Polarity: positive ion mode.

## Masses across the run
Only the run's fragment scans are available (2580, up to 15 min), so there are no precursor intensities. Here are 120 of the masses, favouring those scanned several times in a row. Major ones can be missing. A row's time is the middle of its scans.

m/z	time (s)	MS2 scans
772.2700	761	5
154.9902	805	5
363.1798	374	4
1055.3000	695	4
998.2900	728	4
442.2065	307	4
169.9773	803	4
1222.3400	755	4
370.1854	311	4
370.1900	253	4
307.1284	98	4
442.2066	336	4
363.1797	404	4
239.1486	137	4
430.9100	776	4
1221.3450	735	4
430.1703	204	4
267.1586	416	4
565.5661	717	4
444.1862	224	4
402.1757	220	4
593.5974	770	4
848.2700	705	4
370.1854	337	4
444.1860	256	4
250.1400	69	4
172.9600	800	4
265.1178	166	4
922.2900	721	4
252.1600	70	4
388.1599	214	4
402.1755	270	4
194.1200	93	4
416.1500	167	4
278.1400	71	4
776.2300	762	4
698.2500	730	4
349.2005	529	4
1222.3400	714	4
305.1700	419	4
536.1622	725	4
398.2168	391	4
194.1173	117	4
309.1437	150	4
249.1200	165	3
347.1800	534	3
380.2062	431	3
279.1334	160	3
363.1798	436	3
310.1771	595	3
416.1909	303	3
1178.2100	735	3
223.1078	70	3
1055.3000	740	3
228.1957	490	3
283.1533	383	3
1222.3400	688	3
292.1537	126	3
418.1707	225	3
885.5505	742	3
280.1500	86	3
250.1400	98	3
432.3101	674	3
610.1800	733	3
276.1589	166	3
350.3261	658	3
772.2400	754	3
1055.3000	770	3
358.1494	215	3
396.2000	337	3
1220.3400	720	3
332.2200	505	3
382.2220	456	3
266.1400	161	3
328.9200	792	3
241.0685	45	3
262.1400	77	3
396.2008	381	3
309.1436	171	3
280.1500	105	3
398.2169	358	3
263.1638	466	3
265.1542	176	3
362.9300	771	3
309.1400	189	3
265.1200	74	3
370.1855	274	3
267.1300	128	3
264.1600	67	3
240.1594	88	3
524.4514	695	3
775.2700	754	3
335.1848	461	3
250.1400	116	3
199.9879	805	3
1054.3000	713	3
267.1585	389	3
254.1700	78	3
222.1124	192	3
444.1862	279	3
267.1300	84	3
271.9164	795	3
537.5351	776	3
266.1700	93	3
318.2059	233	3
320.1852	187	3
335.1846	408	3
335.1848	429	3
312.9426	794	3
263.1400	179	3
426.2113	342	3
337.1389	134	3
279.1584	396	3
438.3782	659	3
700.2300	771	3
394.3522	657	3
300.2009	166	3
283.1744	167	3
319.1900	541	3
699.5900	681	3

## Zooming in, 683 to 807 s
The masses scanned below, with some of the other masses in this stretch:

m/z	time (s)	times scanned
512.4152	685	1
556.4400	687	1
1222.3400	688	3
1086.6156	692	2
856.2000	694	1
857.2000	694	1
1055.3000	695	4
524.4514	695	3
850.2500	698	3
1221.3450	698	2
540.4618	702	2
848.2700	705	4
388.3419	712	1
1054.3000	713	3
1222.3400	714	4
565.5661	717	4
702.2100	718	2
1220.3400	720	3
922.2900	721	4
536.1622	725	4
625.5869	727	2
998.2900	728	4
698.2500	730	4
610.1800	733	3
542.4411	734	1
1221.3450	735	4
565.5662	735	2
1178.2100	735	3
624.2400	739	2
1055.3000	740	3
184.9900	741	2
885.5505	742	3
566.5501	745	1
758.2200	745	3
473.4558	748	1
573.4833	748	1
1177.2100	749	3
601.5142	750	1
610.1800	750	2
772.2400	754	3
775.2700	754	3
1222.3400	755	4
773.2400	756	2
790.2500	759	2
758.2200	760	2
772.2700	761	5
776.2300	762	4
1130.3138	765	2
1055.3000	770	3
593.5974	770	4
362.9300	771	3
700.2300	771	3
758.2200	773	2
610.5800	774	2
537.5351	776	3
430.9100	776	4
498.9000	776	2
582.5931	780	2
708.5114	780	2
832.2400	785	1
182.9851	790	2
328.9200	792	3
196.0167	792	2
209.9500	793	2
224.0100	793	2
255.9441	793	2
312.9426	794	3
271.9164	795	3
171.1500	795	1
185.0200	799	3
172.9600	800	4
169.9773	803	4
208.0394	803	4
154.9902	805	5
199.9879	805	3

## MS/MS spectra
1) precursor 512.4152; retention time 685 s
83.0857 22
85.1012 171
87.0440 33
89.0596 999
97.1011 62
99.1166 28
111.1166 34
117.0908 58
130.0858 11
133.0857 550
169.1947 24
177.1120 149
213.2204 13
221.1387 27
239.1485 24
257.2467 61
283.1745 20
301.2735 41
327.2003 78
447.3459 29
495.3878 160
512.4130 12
Ion formula C26H58NO8+; adduct and structure open.
Peaks:
85.1012: C6H13+
89.0596: C4H9O2+
97.1011: C7H13+
117.0908: C6H13O2+
133.0857: C6H13O3+
177.1120: C8H17O4+
257.2467: C16H33O2+
327.2003: C14H31O8+
495.3878: C26H55O8+
512.4130: C26H58NO8+ precursor

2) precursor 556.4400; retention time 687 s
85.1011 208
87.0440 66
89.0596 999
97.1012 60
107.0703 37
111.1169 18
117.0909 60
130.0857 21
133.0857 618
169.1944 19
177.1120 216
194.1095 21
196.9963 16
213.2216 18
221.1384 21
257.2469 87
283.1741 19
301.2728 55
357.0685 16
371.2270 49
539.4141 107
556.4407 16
Ion formula C28H62NO9+; adduct and structure open.
Peaks:
85.1011: C6H13+
87.0440: C4H7O2+
89.0596: C4H9O2+
97.1012: C7H13+
117.0909: C6H13O2+
133.0857: C6H13O3+
177.1120: C8H17O4+
257.2469: C16H33O2+
301.2728: C18H37O3+
371.2270: C16H35O9+
539.4141: C28H59O9+
556.4407: C28H62NO9+ precursor

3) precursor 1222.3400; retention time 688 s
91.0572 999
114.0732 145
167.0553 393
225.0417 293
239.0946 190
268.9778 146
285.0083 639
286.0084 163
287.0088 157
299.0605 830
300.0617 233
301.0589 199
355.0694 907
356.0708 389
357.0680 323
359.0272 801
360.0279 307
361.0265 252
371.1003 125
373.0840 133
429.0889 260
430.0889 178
Reads as siloxane background ion.

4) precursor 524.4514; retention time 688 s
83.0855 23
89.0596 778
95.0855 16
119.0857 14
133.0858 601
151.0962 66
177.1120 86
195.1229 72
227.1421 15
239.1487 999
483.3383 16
C28H62NO7+; most likely C28H58O7 as [M+NH4]+. No structure assigned.
Ranked candidates for C28H58O7 [M+NH4]+:
CCCCCCCCCCCCCCCCOCCOCCOCCOCCOCCOCCO 24%
CCCCCCCCCCCCCCCCC(O)COCCOCCOCCOCCOCCO (in silico) 3%
not listed 73%
Peaks:
151.0962: C6H15O4+
195.1229: C8H19O5+
239.1487: C10H23O6+

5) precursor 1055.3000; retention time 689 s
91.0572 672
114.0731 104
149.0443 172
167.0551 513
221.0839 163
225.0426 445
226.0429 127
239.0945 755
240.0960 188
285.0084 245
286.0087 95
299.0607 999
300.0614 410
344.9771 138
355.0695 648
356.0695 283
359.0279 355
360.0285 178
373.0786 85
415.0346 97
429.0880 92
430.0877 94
Reads as siloxane background ion.

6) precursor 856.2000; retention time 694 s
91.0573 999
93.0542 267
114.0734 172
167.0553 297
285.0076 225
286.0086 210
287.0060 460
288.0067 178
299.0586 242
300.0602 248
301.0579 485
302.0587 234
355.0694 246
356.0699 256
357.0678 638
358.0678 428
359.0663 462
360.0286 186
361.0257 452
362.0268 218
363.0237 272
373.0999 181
By mass alone: 93.0542 C3H9O3+. Formula: undetermined. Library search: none.

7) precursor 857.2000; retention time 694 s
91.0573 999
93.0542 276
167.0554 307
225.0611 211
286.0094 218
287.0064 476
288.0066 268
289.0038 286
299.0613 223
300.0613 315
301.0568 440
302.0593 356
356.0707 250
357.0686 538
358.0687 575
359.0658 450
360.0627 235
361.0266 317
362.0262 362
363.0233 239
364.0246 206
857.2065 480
By mass alone: 93.0542 C3H9O3+. Formula: undetermined. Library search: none.

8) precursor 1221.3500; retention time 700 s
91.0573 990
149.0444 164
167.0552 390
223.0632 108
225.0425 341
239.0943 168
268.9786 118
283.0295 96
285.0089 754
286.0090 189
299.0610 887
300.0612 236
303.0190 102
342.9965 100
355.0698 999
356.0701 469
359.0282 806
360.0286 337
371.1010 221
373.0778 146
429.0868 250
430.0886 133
Reads as siloxane background ion.

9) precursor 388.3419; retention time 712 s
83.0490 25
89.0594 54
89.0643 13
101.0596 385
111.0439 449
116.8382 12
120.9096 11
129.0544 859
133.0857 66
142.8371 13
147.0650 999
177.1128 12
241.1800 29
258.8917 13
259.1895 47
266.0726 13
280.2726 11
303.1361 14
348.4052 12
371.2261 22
Di(2-ethylhexyl) adipate, CCCCC(CC)COC(=O)CCCCC(=O)OCC(CC)CCCC; C22H42O4, [M+NH4]+. No standard was run.
Ranked candidates for C22H42O4 [M+NH4]+:
Di(2-ethylhexyl) adipate, CCCCC(CC)COC(=O)CCCCC(=O)OCC(CC)CCCC 92%
not listed 8%
Peaks:
101.0596: C5H9O2+
111.0439: C6H7O2+
129.0544: C6H9O3+
147.0650: C6H11O4+
259.1895: C14H27O4+

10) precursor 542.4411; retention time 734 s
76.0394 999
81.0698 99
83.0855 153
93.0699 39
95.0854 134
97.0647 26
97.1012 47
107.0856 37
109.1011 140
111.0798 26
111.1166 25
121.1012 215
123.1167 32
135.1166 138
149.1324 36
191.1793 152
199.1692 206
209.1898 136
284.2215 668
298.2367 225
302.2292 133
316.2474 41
C31H60NO6+; most likely C31H59NO6 as [M+H]+. No structure assigned.
Peaks:
76.0394: C2H6NO2+
81.0698: C6H9+
83.0855: C6H11+
95.0854: C7H11+
97.1012: C7H13+
109.1011: C8H13+
121.1012: C9H13+
135.1166: C10H15+
191.1793: C14H23+
199.1692: C12H23O2+
209.1898: C14H25O+
284.2215: C16H30NO3+
298.2367: C17H32NO3+
316.2474: C17H34NO4+

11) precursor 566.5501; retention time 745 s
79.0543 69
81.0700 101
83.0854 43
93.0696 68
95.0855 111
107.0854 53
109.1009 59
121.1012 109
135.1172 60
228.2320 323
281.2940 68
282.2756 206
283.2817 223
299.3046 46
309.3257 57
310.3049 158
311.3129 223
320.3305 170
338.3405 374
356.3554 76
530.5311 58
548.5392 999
C36H72NO3+; most likely C36H71NO3 as [M+H]+. No structure assigned.
Peaks:
79.0543: C6H7+
81.0700: C6H9+
83.0854: C6H11+
93.0696: C7H9+
95.0855: C7H11+
107.0854: C8H11+
109.1009: C8H13+
121.1012: C9H13+
135.1172: C10H15+
228.2320: C14H30NO+
320.3305: C22H42N+
338.3405: C22H44NO+
530.5311: C36H68NO+
548.5392: C36H70NO2+

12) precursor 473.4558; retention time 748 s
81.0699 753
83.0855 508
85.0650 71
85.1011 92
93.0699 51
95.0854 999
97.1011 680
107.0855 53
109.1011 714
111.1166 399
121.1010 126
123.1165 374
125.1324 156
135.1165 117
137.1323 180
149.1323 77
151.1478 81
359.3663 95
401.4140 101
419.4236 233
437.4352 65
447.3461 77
C29H61O4+; most likely C29H60O4 as [M+H]+. No structure assigned.
Peaks:
81.0699: C6H9+
83.0855: C6H11+
85.0650: C5H9O+
85.1011: C6H13+
93.0699: C7H9+
95.0854: C7H11+
97.1011: C7H13+
107.0855: C8H11+
109.1011: C8H13+
111.1166: C8H15+
121.1010: C9H13+
123.1165: C9H15+
125.1324: C9H17+
135.1165: C10H15+
137.1323: C10H17+
149.1323: C11H17+
151.1478: C11H19+
359.3663: C26H47+
401.4140: C29H53+
419.4236: C29H55O+
437.4352: C29H57O2+

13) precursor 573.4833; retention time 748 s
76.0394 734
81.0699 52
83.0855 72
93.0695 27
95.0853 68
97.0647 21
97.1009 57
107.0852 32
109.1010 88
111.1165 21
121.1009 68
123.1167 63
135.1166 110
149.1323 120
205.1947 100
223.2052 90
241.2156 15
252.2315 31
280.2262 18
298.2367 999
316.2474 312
Ion formula C32H65N2O6+; adduct and structure open. Class: Carboxylic acids and derivatives.
Peaks:
76.0394: C2H6NO2+
81.0699: C6H9+
83.0855: C6H11+
95.0853: C7H11+
97.1009: C7H13+
109.1010: C8H13+
121.1009: C9H13+
123.1167: C9H15+
135.1166: C10H15+
149.1323: C11H17+
205.1947: C15H25+
223.2052: C15H27O+
298.2367: C17H32NO3+
316.2474: C17H34NO4+

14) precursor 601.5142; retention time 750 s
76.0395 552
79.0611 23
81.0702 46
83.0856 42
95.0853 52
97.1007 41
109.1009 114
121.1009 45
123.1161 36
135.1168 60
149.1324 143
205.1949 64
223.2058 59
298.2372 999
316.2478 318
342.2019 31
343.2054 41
The ion is best explained as C34H69N2O6+.
Peaks:
76.0395: C2H6NO2+
81.0702: C6H9+
83.0856: C6H11+
95.0853: C7H11+
97.1007: C7H13+
109.1009: C8H13+
121.1009: C9H13+
135.1168: C10H15+
149.1324: C11H17+
205.1949: C15H25+
223.2058: C15H27O+
298.2372: C17H32NO3+
316.2478: C17H34NO4+

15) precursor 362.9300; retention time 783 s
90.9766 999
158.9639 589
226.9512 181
Reads as salt cluster ion.

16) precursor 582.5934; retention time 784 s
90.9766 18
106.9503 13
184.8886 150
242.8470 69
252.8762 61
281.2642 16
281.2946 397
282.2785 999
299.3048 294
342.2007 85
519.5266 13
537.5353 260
Tentatively N-[2-(hexadecanoylamino)ethyl]octadecanamide, CCCCCCCCCCCCCCCCCC(=O)NCCNC(=O)CCCCCCCCCCCCCCC or a related isomer (C36H72N2O2, [M+NH4]+).
Peaks:
281.2946: C18H37N2+
282.2785: C18H36NO+
299.3048: C18H39N2O+
537.5353: C34H69N2O2+

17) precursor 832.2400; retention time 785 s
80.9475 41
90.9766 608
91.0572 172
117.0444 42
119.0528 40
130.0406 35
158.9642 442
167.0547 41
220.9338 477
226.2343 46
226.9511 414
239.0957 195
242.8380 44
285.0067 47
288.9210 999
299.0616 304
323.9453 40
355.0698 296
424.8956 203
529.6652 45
Reads as siloxane background ion. This scan alone may not settle the call.

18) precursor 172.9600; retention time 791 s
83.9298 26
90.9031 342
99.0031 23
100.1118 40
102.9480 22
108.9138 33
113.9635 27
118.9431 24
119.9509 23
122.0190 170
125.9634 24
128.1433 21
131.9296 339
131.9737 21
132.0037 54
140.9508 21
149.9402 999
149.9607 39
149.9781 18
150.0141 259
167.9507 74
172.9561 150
Reads as inorganic or metal-containing ion.

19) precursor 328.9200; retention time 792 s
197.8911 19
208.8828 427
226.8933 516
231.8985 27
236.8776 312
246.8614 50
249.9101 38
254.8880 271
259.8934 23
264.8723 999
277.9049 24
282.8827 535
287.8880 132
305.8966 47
Reads as inorganic or metal-containing ion.

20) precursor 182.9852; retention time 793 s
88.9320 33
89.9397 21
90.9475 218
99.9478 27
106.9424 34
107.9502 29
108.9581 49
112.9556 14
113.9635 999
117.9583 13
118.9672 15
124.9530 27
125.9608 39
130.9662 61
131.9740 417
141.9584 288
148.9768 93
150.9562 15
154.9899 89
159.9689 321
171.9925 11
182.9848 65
Likely iron adduct ion: FeC5H7N2O2+.

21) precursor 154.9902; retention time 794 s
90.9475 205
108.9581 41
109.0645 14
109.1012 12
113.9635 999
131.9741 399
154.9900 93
Reads as inorganic or metal-containing ion.

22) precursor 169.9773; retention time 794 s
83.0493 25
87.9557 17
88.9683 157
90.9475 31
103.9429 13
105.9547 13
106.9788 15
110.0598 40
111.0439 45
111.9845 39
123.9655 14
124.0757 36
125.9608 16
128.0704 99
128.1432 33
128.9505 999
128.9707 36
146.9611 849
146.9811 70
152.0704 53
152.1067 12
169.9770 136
Reads as inorganic or metal-containing ion.

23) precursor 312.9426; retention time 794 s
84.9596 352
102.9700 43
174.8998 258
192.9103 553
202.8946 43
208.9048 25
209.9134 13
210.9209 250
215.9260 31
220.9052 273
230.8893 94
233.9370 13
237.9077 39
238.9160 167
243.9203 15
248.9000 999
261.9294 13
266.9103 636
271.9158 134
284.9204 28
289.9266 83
Reads as inorganic or metal-containing ion.

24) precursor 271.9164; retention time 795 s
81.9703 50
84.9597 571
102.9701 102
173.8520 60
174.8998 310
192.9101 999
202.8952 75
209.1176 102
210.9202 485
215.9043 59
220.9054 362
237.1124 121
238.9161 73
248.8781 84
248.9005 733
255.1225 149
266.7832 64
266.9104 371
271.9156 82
Reads as inorganic or metal-containing ion.

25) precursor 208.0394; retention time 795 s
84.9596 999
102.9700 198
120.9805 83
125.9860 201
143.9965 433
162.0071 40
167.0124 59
Likely calcium adduct ion: CaC7H10N3O2+.

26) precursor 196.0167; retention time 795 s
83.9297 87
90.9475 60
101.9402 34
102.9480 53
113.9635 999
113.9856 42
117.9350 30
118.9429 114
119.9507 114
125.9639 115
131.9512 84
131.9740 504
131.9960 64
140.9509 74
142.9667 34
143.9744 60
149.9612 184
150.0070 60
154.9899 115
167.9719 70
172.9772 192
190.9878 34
Reads as inorganic or metal-containing ion.

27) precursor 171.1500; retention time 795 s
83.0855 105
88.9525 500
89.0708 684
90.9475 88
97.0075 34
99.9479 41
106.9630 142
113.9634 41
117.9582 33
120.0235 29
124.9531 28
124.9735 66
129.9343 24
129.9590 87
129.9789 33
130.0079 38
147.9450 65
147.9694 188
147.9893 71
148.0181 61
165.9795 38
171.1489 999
C9H19N2O+; most likely C9H18N2O as [M+H]+. No structure assigned.

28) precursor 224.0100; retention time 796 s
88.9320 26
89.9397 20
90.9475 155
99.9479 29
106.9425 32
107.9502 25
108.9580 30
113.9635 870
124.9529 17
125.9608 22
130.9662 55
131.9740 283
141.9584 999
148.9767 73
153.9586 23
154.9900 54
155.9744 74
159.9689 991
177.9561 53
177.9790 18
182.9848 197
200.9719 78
Reads as inorganic or metal-containing ion.

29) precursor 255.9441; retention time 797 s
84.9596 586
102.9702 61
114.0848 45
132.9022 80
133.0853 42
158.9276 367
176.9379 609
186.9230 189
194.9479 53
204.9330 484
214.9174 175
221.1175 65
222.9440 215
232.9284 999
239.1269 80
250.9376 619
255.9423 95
Reads as inorganic or metal-containing ion.

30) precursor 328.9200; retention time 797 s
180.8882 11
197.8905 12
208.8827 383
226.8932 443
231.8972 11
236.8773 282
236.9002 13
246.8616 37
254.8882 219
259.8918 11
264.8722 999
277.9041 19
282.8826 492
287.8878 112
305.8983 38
Reads as inorganic or metal-containing ion.

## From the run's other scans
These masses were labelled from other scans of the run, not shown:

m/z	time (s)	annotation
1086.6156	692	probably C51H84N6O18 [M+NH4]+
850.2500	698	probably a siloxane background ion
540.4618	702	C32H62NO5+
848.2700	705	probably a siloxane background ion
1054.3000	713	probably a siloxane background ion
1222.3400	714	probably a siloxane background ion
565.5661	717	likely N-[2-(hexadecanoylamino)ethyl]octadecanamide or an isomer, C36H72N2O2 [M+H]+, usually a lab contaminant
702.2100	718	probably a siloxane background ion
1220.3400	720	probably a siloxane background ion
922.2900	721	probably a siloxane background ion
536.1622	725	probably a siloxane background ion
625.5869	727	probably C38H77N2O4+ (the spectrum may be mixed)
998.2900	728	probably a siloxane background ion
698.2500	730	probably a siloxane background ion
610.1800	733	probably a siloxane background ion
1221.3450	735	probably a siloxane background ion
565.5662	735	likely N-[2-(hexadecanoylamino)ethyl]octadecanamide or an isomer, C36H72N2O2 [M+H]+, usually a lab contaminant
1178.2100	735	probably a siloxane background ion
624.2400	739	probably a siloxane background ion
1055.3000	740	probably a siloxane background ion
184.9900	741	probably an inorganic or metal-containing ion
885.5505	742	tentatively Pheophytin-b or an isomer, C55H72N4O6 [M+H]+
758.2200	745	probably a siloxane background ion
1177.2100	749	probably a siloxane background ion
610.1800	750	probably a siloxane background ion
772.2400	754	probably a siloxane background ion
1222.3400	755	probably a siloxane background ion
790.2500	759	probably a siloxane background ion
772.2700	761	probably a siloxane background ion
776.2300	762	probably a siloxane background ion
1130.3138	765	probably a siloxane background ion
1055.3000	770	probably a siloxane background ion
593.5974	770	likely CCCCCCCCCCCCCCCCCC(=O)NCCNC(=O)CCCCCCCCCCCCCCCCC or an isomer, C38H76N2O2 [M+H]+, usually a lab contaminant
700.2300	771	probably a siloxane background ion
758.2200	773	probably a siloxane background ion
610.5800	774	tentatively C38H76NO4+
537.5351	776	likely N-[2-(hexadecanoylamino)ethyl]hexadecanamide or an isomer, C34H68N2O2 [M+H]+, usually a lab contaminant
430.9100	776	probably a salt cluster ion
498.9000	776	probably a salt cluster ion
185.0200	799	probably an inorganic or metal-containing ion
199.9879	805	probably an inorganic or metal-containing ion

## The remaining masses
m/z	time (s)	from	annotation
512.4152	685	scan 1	C26H58NO8+, in a PEG-type series, so probably a contaminant
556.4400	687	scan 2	C28H62NO9+, in a PEG-type series, so probably a contaminant
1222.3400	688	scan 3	probably a siloxane background ion
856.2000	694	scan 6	no label
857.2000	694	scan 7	no label
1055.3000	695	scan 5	probably a siloxane background ion
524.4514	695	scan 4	probably C28H58O7 [M+NH4]+
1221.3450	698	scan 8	probably a siloxane background ion
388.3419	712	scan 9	Di(2-ethylhexyl) adipate, C22H42O4 [M+NH4]+, usually a lab contaminant
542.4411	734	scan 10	probably C31H59NO6 [M+H]+
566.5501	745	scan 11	probably C36H71NO3 [M+H]+
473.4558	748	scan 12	probably C29H60O4 [M+H]+
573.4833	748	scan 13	C32H65N2O6+
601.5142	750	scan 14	C34H69N2O6+
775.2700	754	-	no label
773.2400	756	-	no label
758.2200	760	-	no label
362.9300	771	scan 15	probably a salt cluster ion
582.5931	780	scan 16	tentatively N-[2-(hexadecanoylamino)ethyl]octadecanamide or an isomer, C36H72N2O2 [M+NH4]+, usually a lab contaminant
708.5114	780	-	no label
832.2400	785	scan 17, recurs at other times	probably a siloxane background ion (perhaps background, or a peak's tail)
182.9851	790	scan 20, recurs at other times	probably an iron adduct ion (perhaps background, or a peak's tail)
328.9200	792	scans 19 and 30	probably an inorganic or metal-containing ion
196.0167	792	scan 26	probably an inorganic or metal-containing ion
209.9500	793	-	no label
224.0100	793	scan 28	probably an inorganic or metal-containing ion
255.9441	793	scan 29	probably an inorganic or metal-containing ion
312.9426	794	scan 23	probably an inorganic or metal-containing ion
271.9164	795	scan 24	probably an inorganic or metal-containing ion
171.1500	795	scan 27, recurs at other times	probably C9H18N2O [M+H]+ (perhaps background, or a peak's tail)
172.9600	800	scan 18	probably an inorganic or metal-containing ion
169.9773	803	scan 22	probably an inorganic or metal-containing ion
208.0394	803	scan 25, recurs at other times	probably a calcium adduct ion (perhaps background, or a peak's tail)
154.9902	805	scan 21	probably an inorganic or metal-containing ion